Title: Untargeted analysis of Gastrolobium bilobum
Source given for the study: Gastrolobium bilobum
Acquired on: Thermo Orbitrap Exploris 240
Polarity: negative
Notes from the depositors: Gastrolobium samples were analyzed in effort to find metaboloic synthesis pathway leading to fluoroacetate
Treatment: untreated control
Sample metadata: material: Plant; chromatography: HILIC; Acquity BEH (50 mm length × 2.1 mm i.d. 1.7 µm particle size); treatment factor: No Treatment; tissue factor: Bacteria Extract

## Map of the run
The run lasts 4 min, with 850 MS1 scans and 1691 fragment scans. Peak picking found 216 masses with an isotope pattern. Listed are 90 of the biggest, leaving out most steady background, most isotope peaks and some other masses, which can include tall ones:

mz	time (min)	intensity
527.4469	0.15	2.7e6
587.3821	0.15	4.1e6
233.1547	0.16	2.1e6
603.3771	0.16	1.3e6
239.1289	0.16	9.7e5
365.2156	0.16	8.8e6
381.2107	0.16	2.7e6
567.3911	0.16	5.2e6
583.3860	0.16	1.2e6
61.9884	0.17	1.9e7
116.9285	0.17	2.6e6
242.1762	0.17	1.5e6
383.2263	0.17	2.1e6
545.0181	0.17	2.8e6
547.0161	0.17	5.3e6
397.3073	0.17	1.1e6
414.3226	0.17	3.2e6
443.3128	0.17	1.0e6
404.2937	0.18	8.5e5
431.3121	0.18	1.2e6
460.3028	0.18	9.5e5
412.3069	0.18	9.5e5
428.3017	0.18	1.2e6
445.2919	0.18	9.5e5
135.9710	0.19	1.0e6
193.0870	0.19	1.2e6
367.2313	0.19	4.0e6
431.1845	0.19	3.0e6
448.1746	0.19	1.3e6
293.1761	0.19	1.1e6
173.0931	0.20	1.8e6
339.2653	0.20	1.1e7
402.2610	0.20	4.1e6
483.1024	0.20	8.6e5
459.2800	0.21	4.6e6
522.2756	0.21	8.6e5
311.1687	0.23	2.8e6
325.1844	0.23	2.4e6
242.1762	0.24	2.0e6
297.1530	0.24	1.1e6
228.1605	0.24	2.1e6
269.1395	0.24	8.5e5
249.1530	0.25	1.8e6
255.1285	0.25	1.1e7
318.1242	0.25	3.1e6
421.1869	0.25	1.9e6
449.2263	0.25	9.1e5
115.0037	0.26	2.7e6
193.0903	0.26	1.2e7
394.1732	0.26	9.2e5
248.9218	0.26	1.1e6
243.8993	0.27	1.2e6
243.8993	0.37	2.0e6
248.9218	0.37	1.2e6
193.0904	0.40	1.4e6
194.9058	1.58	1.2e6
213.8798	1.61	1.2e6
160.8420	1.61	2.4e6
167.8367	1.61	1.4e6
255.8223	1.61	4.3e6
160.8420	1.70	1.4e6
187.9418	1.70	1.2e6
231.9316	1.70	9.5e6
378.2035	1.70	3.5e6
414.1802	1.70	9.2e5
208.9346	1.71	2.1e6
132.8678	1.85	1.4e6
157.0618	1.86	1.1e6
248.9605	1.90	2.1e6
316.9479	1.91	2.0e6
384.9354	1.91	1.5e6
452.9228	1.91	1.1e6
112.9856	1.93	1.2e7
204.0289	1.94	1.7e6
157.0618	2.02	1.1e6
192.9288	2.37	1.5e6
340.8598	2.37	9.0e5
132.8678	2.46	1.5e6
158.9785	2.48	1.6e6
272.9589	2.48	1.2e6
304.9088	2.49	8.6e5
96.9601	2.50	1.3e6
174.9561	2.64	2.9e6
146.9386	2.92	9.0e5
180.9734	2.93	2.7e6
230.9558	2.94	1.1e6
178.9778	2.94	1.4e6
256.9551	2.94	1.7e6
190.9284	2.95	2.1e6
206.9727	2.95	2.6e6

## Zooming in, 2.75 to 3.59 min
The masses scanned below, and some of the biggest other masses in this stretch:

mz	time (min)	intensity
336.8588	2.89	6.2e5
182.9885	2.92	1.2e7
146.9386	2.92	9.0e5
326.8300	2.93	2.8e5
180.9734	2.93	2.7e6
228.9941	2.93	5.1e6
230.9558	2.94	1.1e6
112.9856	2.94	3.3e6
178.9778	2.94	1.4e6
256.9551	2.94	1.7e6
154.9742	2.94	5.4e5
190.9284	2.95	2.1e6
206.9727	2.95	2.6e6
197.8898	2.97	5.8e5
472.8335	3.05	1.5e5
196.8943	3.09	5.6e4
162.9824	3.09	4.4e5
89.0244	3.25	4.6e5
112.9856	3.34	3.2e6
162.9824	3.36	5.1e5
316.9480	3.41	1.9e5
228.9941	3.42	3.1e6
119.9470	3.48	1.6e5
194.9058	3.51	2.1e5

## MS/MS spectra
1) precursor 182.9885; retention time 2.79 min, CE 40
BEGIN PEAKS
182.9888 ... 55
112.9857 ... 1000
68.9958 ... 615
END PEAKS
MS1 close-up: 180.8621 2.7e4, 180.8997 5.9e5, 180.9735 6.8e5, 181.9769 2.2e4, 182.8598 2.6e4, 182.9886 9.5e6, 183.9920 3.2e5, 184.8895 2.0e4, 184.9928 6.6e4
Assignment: Ion formula C3HF6O2-; adduct and structure open. (p = 0.99) Class: Organooxygen compounds.

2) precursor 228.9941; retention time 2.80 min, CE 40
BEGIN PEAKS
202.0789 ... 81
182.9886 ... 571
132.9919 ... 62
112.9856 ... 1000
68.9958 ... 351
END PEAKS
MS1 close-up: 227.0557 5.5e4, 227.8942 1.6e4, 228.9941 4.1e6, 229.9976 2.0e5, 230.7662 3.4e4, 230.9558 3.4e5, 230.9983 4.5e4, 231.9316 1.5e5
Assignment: Ion formula C4H3F6O4-; adduct and structure open. (p = 0.99) Class: Organooxygen compounds.

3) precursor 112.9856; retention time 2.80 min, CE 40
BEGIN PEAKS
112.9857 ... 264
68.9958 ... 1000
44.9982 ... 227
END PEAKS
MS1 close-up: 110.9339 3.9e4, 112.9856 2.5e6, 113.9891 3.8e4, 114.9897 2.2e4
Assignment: Ion formula C2F3O2-; adduct and structure open. (p = 1.00) Class: Carboxylic acids and derivatives. May be an in-source fragment.

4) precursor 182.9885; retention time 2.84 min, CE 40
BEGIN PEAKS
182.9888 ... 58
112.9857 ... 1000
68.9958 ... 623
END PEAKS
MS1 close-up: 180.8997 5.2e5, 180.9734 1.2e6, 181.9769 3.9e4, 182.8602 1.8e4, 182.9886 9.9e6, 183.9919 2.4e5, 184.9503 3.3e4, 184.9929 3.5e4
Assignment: Ion formula C3HF6O2-; adduct and structure open. (p = 0.99) Class: Organooxygen compounds.

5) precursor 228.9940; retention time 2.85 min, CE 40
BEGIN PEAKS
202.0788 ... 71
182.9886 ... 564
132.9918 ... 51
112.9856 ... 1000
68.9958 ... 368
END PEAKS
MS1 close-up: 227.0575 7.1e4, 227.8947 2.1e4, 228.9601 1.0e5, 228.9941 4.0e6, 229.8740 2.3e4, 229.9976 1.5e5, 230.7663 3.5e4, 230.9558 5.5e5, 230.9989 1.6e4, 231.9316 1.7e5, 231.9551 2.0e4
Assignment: Ion formula C4H3F6O4-; adduct and structure open. (p = 0.99) Class: Organooxygen compounds.

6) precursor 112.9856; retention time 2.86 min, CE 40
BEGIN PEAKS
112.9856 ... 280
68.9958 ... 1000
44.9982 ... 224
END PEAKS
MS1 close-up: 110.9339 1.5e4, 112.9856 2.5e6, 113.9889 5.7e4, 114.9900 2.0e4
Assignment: Ion formula C2F3O2-; adduct and structure open. (p = 1.00) Class: Carboxylic acids and derivatives. May be an in-source fragment.

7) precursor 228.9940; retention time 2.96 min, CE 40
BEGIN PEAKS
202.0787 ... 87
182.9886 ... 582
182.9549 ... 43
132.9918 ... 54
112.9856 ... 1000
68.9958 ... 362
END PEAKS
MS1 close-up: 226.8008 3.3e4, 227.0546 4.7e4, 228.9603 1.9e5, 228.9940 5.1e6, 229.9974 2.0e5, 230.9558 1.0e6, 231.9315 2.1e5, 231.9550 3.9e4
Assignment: Fragment formulas: 182.9886 C3HF6O2-, 132.9918 C2HF4O2-, 112.9856 C2F3O2-, 68.9958 CF3-. Ion formula C4H3F6O4-; adduct and structure open. (p = 0.99) Class: Organooxygen compounds.

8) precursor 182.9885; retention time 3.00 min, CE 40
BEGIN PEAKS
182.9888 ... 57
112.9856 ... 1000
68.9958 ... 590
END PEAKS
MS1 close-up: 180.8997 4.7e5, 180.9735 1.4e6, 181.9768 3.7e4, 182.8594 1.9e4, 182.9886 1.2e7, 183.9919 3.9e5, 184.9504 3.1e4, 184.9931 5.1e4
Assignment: Ion formula C3HF6O2-; adduct and structure open. (p = 0.94)

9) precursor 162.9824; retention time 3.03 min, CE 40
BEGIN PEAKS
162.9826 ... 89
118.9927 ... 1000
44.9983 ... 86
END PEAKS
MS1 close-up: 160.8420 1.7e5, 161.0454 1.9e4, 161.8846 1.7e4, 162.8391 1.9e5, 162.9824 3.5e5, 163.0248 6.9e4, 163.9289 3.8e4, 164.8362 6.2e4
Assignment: [M-H]- of C3HF5O2: PFPrA, O=C(O)C(F)(F)C(F)(F)F. (p = 0.93).
Ranked candidates for C3HF5O2 [M-H]-: PFPrA, O=C(O)C(F)(F)C(F)(F)F: 0.93; something else: 0.07

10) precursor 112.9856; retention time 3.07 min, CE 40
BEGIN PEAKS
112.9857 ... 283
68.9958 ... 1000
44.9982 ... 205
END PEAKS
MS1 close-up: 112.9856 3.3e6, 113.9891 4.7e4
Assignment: Ion formula C2F3O2-; adduct and structure open. (p = 1.00) Class: Carboxylic acids and derivatives. May be an in-source fragment.

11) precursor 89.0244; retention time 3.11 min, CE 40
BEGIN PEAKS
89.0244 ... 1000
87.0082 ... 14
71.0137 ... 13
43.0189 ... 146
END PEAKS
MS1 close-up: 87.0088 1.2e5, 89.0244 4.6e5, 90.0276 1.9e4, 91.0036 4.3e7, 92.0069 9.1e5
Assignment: Ion formula C3H5O3-; adduct and structure open. (p = 1.00)

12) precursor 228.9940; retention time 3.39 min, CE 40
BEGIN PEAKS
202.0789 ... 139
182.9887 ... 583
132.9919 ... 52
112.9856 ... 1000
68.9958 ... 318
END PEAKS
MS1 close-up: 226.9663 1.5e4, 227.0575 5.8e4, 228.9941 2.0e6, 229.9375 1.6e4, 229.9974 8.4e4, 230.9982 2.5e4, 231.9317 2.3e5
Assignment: Ion formula C4H3F6O4-; adduct and structure open. (p = 0.99) Class: Organooxygen compounds.

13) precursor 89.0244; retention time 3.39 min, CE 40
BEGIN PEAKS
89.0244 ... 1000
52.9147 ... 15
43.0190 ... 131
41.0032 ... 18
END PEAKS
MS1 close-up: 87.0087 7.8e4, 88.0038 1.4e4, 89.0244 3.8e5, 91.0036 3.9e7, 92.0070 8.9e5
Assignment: Fragments: 43.0190 C2H3O-, 41.0032 C2HO-. Ion formula C3H5O3-; adduct and structure open. (p = 1.00)

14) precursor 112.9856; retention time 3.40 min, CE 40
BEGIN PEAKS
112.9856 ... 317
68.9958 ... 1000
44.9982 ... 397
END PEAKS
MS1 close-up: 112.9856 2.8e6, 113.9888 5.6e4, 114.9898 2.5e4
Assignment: Ion formula C2F3O2-; adduct and structure open. (p = 0.98) Class: Carboxylic acids and derivatives. May be an in-source fragment.

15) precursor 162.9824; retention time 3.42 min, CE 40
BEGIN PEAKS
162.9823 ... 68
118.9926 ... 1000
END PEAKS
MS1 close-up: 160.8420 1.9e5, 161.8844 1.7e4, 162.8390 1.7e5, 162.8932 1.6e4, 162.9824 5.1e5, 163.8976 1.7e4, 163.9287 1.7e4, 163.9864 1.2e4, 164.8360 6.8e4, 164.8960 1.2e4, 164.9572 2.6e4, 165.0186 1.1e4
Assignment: [M-H]- of C3HF5O2: PFPrA, O=C(O)C(F)(F)C(F)(F)F. (p = 0.93).
Ranked candidates for C3HF5O2 [M-H]-: PFPrA, O=C(O)C(F)(F)C(F)(F)F: 0.93; something else: 0.07

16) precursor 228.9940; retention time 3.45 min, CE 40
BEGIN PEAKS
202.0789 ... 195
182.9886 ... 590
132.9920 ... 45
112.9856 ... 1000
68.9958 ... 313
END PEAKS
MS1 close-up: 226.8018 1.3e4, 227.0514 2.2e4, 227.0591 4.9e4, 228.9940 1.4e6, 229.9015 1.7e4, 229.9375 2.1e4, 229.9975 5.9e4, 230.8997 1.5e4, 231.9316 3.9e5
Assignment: Ion formula C4H3F6O4-; adduct and structure open. (p = 0.98) Class: Organooxygen compounds.

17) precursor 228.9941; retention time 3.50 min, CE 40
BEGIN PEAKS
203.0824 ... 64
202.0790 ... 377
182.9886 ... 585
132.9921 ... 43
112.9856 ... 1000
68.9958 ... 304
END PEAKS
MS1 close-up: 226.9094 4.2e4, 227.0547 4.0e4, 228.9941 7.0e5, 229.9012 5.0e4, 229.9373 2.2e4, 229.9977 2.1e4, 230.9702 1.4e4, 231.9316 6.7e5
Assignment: Ion formula C4H3F6O4-; adduct and structure open. (p = 0.98) Class: Organooxygen compounds.

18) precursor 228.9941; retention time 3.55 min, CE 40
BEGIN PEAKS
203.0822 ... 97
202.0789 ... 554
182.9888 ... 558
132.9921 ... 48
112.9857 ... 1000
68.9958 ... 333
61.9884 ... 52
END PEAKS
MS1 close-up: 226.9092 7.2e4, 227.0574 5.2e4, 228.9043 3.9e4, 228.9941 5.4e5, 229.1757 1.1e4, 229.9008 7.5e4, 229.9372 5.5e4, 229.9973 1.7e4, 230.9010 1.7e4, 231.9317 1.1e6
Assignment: Assigned product ions: 182.9888 C3HF6O2-, 132.9921 C2HF4O2-, 112.9857 C2F3O2-, 68.9958 CF3-. Ion formula C4H3F6O4-; adduct and structure open. (p = 0.98) Class: Organooxygen compounds.

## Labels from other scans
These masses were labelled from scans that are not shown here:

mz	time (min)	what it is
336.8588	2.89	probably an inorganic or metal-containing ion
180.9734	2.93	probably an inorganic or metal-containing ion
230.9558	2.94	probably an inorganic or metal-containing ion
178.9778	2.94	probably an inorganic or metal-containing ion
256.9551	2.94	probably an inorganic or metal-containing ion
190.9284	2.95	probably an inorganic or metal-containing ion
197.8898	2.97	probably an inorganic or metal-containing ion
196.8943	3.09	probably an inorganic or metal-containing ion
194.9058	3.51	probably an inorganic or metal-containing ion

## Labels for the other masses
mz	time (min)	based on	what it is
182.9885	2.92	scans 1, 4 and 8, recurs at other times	C3HF6O2- (perhaps background, or a peak's tail)
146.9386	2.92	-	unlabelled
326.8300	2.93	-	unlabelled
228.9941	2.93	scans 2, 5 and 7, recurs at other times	C4H3F6O4- (perhaps background, or a peak's tail)
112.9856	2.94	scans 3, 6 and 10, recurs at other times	C2F3O2- (perhaps background, or a peak's tail)
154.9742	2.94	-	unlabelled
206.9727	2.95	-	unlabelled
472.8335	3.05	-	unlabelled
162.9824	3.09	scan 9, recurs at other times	PFPrA, C3HF5O2 [M-H]- (perhaps background, or a peak's tail)
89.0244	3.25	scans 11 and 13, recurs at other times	C3H5O3- (perhaps background, or a peak's tail)
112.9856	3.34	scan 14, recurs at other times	C2F3O2- (perhaps background, or a peak's tail)
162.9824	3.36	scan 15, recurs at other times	PFPrA, C3HF5O2 [M-H]- (perhaps background, or a peak's tail)
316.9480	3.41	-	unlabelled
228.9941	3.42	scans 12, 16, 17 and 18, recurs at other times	C4H3F6O4- (perhaps background, or a peak's tail)
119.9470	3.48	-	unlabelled